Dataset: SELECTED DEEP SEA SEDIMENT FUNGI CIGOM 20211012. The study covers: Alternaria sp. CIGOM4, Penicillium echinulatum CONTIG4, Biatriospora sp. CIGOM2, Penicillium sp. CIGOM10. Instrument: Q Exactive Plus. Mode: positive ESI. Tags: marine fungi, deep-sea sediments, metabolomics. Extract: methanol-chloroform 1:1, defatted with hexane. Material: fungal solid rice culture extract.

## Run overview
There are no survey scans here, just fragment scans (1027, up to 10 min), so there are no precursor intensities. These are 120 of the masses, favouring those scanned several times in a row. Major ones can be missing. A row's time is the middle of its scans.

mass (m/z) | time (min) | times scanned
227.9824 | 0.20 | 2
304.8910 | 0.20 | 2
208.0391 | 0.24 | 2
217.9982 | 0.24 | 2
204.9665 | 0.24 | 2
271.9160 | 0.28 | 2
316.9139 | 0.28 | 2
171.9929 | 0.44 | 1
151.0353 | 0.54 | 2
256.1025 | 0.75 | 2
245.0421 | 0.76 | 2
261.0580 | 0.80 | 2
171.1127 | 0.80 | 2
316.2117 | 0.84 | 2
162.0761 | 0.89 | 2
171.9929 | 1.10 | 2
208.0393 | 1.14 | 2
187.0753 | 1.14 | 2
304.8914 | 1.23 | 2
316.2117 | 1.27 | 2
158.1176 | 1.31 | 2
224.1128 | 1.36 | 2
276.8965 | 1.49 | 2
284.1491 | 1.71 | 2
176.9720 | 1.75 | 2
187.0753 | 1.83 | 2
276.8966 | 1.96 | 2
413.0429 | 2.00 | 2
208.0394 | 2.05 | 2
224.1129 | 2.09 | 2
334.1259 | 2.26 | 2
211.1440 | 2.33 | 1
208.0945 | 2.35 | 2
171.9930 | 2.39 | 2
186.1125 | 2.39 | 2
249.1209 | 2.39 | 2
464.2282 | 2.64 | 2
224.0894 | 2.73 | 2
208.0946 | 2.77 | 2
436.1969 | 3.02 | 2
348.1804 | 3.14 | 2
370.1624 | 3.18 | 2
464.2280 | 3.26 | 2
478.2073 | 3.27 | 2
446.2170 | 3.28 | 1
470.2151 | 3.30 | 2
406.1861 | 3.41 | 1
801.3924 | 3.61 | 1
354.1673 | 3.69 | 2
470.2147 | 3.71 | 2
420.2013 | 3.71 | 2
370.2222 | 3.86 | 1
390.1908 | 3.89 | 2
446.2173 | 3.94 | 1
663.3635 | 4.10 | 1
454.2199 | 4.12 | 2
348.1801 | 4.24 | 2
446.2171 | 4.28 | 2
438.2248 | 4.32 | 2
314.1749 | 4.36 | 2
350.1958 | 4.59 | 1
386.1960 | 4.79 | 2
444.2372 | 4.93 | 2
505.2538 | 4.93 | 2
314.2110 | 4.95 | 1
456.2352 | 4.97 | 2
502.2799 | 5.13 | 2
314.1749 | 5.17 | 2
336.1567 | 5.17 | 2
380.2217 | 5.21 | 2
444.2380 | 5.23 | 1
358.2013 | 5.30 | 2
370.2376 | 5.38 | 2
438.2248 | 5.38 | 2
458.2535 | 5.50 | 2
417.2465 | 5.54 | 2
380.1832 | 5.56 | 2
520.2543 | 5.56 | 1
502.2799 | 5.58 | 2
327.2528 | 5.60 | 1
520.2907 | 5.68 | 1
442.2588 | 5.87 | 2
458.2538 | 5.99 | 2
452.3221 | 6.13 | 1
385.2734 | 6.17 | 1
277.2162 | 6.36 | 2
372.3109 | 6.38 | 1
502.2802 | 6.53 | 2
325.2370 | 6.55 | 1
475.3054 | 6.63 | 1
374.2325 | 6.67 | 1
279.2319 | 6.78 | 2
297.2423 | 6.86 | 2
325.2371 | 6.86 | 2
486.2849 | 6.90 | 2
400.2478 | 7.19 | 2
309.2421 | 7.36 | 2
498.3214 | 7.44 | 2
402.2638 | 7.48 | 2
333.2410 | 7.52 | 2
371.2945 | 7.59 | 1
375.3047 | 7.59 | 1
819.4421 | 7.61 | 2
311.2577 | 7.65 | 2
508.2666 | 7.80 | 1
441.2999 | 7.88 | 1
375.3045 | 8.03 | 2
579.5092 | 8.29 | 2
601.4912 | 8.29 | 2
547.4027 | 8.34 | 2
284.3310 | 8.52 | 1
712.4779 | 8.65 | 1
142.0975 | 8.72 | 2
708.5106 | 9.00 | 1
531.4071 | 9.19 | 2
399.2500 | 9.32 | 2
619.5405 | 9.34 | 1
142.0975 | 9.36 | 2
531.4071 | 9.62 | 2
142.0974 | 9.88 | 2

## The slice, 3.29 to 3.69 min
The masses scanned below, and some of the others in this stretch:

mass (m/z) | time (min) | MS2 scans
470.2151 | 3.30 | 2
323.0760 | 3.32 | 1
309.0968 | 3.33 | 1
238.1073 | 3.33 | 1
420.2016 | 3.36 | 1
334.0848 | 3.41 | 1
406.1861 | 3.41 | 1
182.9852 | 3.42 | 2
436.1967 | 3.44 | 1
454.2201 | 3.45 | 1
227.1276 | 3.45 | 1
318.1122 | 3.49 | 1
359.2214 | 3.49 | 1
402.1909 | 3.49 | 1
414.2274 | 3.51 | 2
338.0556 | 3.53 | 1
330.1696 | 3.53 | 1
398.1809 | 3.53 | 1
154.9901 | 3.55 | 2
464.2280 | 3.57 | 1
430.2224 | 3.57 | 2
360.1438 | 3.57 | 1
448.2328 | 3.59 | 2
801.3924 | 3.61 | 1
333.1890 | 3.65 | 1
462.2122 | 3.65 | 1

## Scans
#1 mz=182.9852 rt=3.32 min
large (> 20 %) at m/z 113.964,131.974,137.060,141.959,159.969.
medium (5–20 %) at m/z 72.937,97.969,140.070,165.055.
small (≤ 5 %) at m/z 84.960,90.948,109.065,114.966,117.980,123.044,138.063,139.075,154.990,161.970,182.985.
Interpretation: Likely inorganic or metal-containing ion. Confidence 0.80.

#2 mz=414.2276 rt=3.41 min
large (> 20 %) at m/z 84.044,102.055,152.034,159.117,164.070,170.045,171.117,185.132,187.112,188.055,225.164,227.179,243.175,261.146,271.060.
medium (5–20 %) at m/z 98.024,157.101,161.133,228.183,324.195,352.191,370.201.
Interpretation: Likely formula C24H31NO5 ([M+H]+, ion C24H32NO5+). Confidence 0.82.
Peaks:
84.044 C4H6NO+
98.024 C4H4NO2+
102.055 C4H8NO2+
152.034 C7H6NO3+
157.101 C12H13+
164.070 C9H10NO2+
170.045 C7H8NO4+
171.117 C13H15+
185.132 C14H17+
187.112 C13H15O+
188.055 C7H10NO5+
225.164 C17H21+
227.179 C17H23+
243.175 C17H23O+
271.060 C15H11O5+
324.195 C21H26NO2+ (C3H6O3 lost)
352.191 C22H26NO3+ (C2H6O2 lost)
370.201 C22H28NO4+ (C2H4O lost)

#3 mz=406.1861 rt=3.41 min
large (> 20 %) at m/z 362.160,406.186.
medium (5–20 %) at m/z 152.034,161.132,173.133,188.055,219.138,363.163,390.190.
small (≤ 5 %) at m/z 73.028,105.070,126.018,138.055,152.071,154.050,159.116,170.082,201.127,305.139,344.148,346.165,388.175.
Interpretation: Likely formula C21H27NO7 ([M+H]+, ion C21H28NO7+). Confidence 0.95.
Peaks:
73.028 C3H5O2+
105.070 C8H9+
126.018 C5H4NO3+
138.055 C7H8NO2+
152.034 C7H6NO3+
152.071 C8H10NO2+
154.050 C7H8NO3+
170.082 C8H12NO3+
188.055 C7H10NO5+
201.127 C14H17O+
219.138 C14H19O2+
305.139 C17H21O5+
346.165 C19H24NO5+ (C2H4O2 lost)
362.160 C19H24NO6+ (C2H4O lost)
388.175 C21H26NO6+ (H2O lost)
406.186 C21H28NO7+ precursor

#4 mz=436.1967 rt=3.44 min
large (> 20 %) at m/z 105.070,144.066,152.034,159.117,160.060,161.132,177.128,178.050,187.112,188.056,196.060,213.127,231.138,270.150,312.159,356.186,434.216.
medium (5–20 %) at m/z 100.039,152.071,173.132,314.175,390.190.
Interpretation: Likely formula C22H29NO8 ([M+H]+, ion C22H30NO8+). Confidence 0.98.
Structure candidates for C22H29NO8 [M+H]+, most likely first:
CN1C(=O)C(C(=O)C2(C(=O)O)C(C=CCO)C=CC3CC(CO)CCC32)=C(O)C1CO (in silico) (0.13)
CN1C(=O)C(=C(O)C2(C)C(C=CCO)C=CC3CC(O)(C(=O)O)CCC32)C(=O)C1CO (in silico) (0.03)
CC(O)C1NC(=O)C(=C(O)C2(C(=O)O)C(C=CCO)C=CC3CC(CO)CCC32)C1=O (in silico) (0.03)
not listed (0.81)
Peaks:
100.039 C4H6NO2+
105.070 C8H9+
144.066 C6H10NO3+
152.034 C7H6NO3+
152.071 C8H10NO2+
160.060 C6H10NO4+
177.128 C12H17O+
178.050 C9H8NO3+
187.112 C13H15O+
188.056 C7H10NO5+
196.060 C9H10NO4+
213.127 C15H17O+
231.138 C15H19O2+
270.150 C17H20NO2+
312.159 C19H22NO3+
314.175 C19H24NO3+
356.186 C21H26NO4+ (CH4O4 lost)

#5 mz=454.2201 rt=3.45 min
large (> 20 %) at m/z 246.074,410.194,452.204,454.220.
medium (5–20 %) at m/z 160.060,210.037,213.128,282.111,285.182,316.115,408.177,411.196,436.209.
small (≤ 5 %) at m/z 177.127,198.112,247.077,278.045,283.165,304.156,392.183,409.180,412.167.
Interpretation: Ion formula probably C24H33NNaO6+. Confidence 0.82.
Peaks:
160.060 C6H10NO4+
177.127 C12H17O+
198.112 C10H16NO3+
210.037 C7H9NNaO5+
213.128 C15H17O+
246.074 C11H13NNaO4+
282.111 C15H17NNaO3+
285.182 C17H26NaO2+
316.115 C15H19NNaO5+
392.183 C22H27NNaO4+ (C2H6O2 lost)
410.194 C22H29NNaO5+ (C2H4O lost)
436.209 C24H31NNaO5+ (H2O lost)
454.220 C24H33NNaO6+ precursor

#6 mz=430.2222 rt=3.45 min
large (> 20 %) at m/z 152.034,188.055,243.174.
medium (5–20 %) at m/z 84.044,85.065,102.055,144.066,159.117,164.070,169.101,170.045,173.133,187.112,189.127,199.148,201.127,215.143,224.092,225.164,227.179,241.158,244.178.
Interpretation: Likely formula C24H31NO6 ([M+H]+, ion C24H32NO6+). Confidence 0.95.
Peaks:
84.044 C4H6NO+
85.065 C5H9O+
102.055 C4H8NO2+
144.066 C6H10NO3+
152.034 C7H6NO3+
164.070 C9H10NO2+
169.101 C13H13+
170.045 C7H8NO4+
187.112 C13H15O+
188.055 C7H10NO5+
189.127 C13H17O+
199.148 C15H19+
201.127 C14H17O+
215.143 C15H19O+
224.092 C11H14NO4+
225.164 C17H21+
227.179 C17H23+
241.158 C17H21O+
243.174 C17H23O+

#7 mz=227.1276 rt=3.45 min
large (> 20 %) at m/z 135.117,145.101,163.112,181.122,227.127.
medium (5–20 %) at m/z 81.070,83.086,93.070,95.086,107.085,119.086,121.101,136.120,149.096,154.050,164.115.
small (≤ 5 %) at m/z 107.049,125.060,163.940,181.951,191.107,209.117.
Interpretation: Likely formula C12H18O4 ([M+H]+, ion C12H19O4+). Confidence 0.91.
Peaks:
81.070 C6H9+
83.086 C6H11+
93.070 C7H9+
95.086 C7H11+
107.049 C7H7O+
107.085 C8H11+
119.086 C9H11+
121.101 C9H13+
135.117 C10H15+ (C2H4O4 lost)
145.101 C11H13+
149.096 C10H13O+ (C2H6O3 lost)
163.112 C11H15O+ (CH2O2 + H2O lost)
181.122 C11H17O2+ (CH2O2 lost)
191.107 C12H15O2+ (2 H2O lost)
209.117 C12H17O3+ (H2O lost)
227.127 C12H19O4+ precursor

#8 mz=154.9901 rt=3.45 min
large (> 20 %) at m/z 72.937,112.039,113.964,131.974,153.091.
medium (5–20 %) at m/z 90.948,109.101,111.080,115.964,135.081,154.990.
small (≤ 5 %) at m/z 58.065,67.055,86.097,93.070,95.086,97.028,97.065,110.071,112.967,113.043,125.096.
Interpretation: Likely inorganic or metal-containing ion. Confidence 0.80.

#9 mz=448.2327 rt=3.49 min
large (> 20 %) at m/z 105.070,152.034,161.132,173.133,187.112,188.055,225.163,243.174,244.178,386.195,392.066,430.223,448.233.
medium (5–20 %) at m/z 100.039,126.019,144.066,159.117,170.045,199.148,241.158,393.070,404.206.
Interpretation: Likely formula C24H33NO7 ([M+H]+, ion C24H34NO7+). Confidence 0.94.
Peaks:
100.039 C4H6NO2+
105.070 C8H9+
126.019 C5H4NO3+
144.066 C6H10NO3+
152.034 C7H6NO3+
170.045 C7H8NO4+
187.112 C13H15O+
188.055 C7H10NO5+
199.148 C15H19+
225.163 C17H21+
241.158 C17H21O+
243.174 C17H23O+
386.195 C22H28NO5+ (C2H6O2 lost)
404.206 C22H30NO6+ (C2H4O lost)
430.223 C24H32NO6+ (H2O lost)
448.233 C24H34NO7+ precursor

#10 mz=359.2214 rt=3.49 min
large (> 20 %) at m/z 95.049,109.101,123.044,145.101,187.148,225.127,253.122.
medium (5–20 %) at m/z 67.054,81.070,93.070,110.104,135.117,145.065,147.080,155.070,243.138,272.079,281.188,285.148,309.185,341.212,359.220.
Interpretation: The ion is C22H31O4+. Confidence 1.00.
Peaks:
67.054 C5H7+
81.070 C6H9+
93.070 C7H9+
95.049 C6H7O+
109.101 C8H13+
123.044 C7H7O2+
135.117 C10H15+
145.065 C10H9O+
145.101 C11H13+
147.080 C10H11O+
155.070 C8H11O3+
187.148 C14H19+
225.127 C16H17O+
243.138 C16H19O2+
285.148 C18H21O3+ (C4H10O lost)
309.185 C21H25O2+
341.212 C22H29O3+ (H2O lost)
359.220 C22H31O4+ precursor

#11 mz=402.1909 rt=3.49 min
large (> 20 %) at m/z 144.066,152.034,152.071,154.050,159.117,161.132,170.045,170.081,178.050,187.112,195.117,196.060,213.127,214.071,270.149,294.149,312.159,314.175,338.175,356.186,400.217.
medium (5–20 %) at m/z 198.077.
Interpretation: Likely formula C22H27NO6 ([M+H]+, ion C22H28NO6+). Confidence 0.97.
Peaks:
144.066 C6H10NO3+
152.034 C7H6NO3+
152.071 C8H10NO2+
154.050 C7H8NO3+
170.045 C7H8NO4+
170.081 C8H12NO3+
178.050 C9H8NO3+
187.112 C13H15O+
195.117 C15H15+
196.060 C9H10NO4+
198.077 C9H12NO4+
213.127 C15H17O+
214.071 C9H12NO5+
270.149 C17H20NO2+
294.149 C19H20NO2+
312.159 C19H22NO3+ (C3H6O3 lost)
314.175 C19H24NO3+ (C3H4O3 lost)
338.175 C21H24NO3+ (CH2O2 + H2O lost)
356.186 C21H26NO4+ (CH2O2 lost)

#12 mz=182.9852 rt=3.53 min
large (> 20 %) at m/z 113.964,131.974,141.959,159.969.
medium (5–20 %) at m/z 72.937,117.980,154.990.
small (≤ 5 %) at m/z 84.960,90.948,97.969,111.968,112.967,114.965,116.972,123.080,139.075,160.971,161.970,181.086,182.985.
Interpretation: Likely inorganic or metal-containing ion. Confidence 0.80.

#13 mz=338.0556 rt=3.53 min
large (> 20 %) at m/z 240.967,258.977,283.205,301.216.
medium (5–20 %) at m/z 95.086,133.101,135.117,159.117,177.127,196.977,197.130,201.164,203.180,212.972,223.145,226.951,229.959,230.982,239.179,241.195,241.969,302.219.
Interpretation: Small ions: 135.117 C10H15+, 133.101 C10H13+, 95.086 C7H11+. Formula: undetermined. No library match.

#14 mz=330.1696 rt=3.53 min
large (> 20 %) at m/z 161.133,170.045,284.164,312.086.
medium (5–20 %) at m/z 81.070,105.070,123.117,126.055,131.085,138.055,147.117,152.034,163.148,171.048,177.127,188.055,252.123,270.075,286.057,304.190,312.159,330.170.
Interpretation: Likely formula C19H23NO4 ([M+H]+, ion C19H24NO4+). Confidence 0.90.
Peaks:
81.070 C6H9+
105.070 C8H9+
123.117 C9H15+
126.055 C6H8NO2+
131.085 C10H11+
138.055 C7H8NO2+
147.117 C11H15+
152.034 C7H6NO3+
163.148 C12H19+
170.045 C7H8NO4+
177.127 C12H17O+
252.123 C13H18NO4+ (C6H6 lost)
284.164 C18H22NO2+ (CH2O2 lost)
312.159 C19H22NO3+ (H2O lost)
330.170 C19H24NO4+ precursor

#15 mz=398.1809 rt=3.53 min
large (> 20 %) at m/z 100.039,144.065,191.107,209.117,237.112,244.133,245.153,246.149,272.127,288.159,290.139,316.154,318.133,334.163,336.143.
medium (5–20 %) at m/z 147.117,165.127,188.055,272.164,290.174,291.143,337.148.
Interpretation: Likely formula C19H27NO8 ([M+H]+, ion C19H28NO8+). Confidence 0.88.
Peaks:
100.039 C4H6NO2+
144.065 C6H10NO3+
147.117 C11H15+
165.127 C11H17O+
188.055 C7H10NO5+
191.107 C12H15O2+
209.117 C12H17O3+
237.112 C13H17O4+
244.133 C15H18NO2+
245.153 C16H21O2+
246.149 C15H20NO2+
272.127 C16H18NO3+
288.159 C17H22NO3+
290.139 C16H20NO4+
316.154 C18H22NO4+
318.133 C17H20NO5+
336.143 C17H22NO6+ (C2H6O2 lost)

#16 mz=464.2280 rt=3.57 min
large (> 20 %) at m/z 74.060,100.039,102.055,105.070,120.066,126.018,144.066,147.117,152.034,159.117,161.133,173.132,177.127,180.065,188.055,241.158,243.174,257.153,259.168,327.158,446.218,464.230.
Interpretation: Likely formula C24H33NO8 ([M+H]+, ion C24H34NO8+). Confidence 0.91.
Peaks:
74.060 C3H8NO+
100.039 C4H6NO2+
102.055 C4H8NO2+
105.070 C8H9+
120.066 C4H10NO3+
126.018 C5H4NO3+
144.066 C6H10NO3+
147.117 C11H15+
152.034 C7H6NO3+
177.127 C12H17O+
180.065 C9H10NO3+
188.055 C7H10NO5+
241.158 C17H21O+
243.174 C17H23O+
257.153 C17H21O2+
259.168 C17H23O2+
446.218 C24H32NO7+ (H2O lost)
464.230 C24H34NO8+ precursor

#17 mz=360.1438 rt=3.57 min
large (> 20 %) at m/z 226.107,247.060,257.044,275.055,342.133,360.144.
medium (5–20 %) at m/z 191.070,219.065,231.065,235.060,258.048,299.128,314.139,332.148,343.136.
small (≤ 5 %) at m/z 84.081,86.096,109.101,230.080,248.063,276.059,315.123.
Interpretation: Likely formula C19H21NO6 ([M+H]+, ion C19H22NO6+). Confidence 0.82.
Peaks:
191.070 C11H11O3+
219.065 C12H11O4+
226.107 C11H16NO4+
231.065 C13H11O4+
235.060 C12H11O5+
247.060 C13H11O5+
257.044 C14H9O5+
275.055 C14H11O6+ (C5H11N lost)
299.128 C18H19O4+ (CH3NO2 lost)
314.139 C18H20NO4+ (CH2O2 lost)
342.133 C19H20NO5+ (H2O lost)
360.144 C19H22NO6+ precursor

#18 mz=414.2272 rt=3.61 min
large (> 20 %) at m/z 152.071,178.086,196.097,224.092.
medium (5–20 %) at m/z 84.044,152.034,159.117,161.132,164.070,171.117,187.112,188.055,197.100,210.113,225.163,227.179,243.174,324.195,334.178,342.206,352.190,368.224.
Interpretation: Likely formula C24H31NO5 ([M+H]+, ion C24H32NO5+). Confidence 0.82.
Peaks:
84.044 C4H6NO+
152.034 C7H6NO3+
152.071 C8H10NO2+
164.070 C9H10NO2+
171.117 C13H15+
178.086 C10H12NO2+
187.112 C13H15O+
188.055 C7H10NO5+
196.097 C10H14NO3+
210.113 C11H16NO3+
224.092 C11H14NO4+
225.163 C17H21+
227.179 C17H23+
243.174 C17H23O+
324.195 C21H26NO2+ (C3H6O3 lost)
342.206 C21H28NO3+ (C3H4O2 lost)
352.190 C22H26NO3+ (C2H6O2 lost)

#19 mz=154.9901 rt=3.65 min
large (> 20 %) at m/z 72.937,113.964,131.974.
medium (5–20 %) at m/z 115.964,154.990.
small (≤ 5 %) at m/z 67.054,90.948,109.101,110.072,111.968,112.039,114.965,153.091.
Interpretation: Likely inorganic or metal-containing ion. Confidence 0.80.

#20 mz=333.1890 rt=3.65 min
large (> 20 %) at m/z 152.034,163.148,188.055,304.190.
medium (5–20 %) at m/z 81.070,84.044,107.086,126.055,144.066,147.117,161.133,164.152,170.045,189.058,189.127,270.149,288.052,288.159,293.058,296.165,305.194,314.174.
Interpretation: Small ions: 163.148 C12H19+, 147.117 C11H15+, 144.066 C6H10NO3+, 126.055 C6H8NO2+, 107.086 C8H11+, 84.044 C4H6NO+, 81.070 C6H9+. Formula: undetermined. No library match.

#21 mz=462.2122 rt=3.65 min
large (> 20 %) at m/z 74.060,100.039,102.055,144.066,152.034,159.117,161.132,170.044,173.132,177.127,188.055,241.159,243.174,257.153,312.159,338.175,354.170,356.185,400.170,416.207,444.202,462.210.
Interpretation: Likely formula C24H31NO8 ([M+H]+, ion C24H32NO8+). Confidence 0.93.
Peaks:
74.060 C3H8NO+
100.039 C4H6NO2+
102.055 C4H8NO2+
144.066 C6H10NO3+
152.034 C7H6NO3+
170.044 C7H8NO4+
177.127 C12H17O+
188.055 C7H10NO5+
241.159 C17H21O+
243.174 C17H23O+
257.153 C17H21O2+
312.159 C19H22NO3+
338.175 C21H24NO3+
354.170 C21H24NO4+
356.185 C21H26NO4+
416.207 C23H30NO6+ (CH2O2 lost)
444.202 C24H30NO7+ (H2O lost)
462.210 C24H32NO8+ precursor

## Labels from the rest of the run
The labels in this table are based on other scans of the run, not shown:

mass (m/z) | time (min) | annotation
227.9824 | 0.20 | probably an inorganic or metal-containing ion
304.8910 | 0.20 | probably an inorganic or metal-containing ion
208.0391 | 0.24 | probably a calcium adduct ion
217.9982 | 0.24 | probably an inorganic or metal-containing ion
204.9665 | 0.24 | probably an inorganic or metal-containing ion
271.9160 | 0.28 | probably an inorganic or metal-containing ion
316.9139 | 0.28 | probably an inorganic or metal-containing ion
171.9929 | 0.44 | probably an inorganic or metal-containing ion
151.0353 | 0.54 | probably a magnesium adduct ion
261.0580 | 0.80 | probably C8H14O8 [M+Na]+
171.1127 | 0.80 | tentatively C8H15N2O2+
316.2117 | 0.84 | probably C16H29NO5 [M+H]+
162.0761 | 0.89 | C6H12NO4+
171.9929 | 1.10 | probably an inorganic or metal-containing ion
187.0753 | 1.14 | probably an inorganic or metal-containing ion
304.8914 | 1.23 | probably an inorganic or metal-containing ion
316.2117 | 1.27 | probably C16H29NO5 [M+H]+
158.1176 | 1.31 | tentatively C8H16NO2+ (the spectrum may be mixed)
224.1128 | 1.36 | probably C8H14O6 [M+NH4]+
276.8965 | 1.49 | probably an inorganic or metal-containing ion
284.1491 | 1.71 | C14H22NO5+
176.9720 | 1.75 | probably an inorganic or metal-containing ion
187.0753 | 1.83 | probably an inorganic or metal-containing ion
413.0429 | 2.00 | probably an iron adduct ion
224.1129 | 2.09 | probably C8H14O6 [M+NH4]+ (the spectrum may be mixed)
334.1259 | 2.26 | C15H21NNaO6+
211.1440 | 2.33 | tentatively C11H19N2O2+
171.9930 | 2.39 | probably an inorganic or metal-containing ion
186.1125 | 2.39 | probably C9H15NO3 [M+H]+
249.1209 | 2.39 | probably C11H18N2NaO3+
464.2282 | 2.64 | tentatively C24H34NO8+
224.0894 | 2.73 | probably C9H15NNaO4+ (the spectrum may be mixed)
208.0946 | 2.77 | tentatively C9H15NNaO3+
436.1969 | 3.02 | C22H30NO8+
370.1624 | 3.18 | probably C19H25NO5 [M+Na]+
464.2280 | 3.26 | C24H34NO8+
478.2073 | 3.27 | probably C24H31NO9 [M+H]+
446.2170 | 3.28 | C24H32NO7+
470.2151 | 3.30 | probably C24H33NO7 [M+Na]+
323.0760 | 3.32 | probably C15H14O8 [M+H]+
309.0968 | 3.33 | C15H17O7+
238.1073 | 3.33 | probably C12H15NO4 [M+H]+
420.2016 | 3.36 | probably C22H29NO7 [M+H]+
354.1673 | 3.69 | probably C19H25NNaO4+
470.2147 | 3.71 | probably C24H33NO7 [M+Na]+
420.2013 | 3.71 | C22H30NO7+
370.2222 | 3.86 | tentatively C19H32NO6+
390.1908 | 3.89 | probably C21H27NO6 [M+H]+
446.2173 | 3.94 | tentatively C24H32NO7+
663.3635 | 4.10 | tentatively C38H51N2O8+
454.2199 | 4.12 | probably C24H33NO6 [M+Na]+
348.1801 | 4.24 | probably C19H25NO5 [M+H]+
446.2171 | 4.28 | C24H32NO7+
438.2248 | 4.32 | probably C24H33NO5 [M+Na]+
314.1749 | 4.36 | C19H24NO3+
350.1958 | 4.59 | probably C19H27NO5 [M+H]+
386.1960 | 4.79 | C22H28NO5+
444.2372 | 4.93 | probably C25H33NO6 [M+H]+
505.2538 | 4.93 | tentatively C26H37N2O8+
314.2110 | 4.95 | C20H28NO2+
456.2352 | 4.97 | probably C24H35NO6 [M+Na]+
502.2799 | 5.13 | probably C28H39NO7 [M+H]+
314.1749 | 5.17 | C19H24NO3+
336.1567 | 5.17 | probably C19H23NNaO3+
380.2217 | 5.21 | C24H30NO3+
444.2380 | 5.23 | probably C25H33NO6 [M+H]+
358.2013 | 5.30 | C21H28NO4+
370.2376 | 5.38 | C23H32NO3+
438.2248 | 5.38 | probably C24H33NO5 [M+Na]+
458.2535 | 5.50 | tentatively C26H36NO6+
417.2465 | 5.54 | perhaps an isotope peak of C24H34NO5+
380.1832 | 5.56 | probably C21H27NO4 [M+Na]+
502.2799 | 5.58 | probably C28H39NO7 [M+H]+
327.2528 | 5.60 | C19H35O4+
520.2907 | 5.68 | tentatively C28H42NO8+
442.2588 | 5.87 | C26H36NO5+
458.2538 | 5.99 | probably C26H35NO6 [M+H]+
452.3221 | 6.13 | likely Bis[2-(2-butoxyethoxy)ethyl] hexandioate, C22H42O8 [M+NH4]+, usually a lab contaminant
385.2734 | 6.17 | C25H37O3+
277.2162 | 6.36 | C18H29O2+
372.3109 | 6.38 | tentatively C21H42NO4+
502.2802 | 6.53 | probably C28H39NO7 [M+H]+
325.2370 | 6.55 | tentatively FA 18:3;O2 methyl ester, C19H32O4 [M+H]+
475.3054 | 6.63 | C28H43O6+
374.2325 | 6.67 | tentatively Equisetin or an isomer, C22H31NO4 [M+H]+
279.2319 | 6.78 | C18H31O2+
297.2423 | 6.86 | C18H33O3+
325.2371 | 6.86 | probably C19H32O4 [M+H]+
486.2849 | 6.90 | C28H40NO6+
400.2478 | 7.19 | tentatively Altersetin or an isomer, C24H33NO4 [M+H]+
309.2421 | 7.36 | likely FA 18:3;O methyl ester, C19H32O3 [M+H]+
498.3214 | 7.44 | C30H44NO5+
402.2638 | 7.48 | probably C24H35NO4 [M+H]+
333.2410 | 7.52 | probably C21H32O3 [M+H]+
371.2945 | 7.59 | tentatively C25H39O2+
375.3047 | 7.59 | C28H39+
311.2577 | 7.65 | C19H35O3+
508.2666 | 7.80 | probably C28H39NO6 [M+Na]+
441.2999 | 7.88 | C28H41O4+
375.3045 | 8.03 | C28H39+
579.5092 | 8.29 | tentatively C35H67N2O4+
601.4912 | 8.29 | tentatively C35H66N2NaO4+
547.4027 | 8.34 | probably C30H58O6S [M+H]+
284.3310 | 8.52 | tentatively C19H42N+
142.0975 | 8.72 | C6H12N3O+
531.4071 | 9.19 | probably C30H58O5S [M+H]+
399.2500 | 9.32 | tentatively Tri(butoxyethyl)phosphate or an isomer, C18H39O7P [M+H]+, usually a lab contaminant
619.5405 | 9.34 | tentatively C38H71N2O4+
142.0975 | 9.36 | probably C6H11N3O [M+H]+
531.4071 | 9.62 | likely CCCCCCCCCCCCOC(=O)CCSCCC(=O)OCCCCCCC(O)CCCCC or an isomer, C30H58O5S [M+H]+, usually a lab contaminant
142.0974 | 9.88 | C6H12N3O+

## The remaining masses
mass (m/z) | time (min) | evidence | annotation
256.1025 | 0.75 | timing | probably [M+NH4]+ of the molecule that gives 261.0580 (C8H14O8)
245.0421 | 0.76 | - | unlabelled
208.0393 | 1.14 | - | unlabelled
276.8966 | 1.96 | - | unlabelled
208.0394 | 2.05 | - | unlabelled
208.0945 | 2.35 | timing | probably [M+Na]+ of the molecule that gives 186.1125 (C9H15NO3)
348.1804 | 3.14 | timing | probably [M+H]+ of the molecule that gives 370.1624 (C19H25NO5)
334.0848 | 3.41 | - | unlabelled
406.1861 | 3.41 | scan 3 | probably C21H27NO7 [M+H]+
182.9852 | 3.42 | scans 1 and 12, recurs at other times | probably an inorganic or metal-containing ion (perhaps background, or a peak's tail)
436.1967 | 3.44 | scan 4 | probably C22H29NO8 [M+H]+
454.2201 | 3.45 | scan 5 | tentatively C24H33NNaO6+
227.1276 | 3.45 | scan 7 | probably C12H18O4 [M+H]+
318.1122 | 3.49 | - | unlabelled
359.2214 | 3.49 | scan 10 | C22H31O4+
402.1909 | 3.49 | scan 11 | probably C22H27NO6 [M+H]+
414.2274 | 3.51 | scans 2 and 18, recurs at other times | probably C24H31NO5 [M+H]+ (perhaps background, or a peak's tail)
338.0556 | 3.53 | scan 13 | unlabelled
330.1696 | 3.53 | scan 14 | probably C19H23NO4 [M+H]+
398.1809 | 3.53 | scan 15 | probably C19H27NO8 [M+H]+
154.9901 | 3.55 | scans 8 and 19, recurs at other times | probably an inorganic or metal-containing ion (perhaps background, or a peak's tail)
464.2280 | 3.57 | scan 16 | probably C24H33NO8 [M+H]+
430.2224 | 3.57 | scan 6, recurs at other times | probably C24H31NO6 [M+H]+ (perhaps background, or a peak's tail)
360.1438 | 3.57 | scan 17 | probably C19H21NO6 [M+H]+
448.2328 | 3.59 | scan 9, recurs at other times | probably C24H33NO7 [M+H]+ (perhaps background, or a peak's tail)
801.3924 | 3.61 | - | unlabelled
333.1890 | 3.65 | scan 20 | unlabelled
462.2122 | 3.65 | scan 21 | probably C24H31NO8 [M+H]+
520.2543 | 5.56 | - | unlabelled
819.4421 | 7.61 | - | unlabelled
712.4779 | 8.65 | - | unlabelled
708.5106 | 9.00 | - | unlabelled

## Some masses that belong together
- At 0.80 min, 2 masses probably come from one molecule, C8H14O8: 261.0580 [M+Na]+ and 256.1025 [M+NH4]+.
- At 2.39 min, 2 masses probably come from one molecule, C9H15NO3: 186.1125 [M+H]+ and 208.0945 [M+Na]+.
- At 3.18 min, 2 masses probably come from one molecule, C19H25NO5: 370.1624 [M+Na]+ and 348.1804 [M+H]+.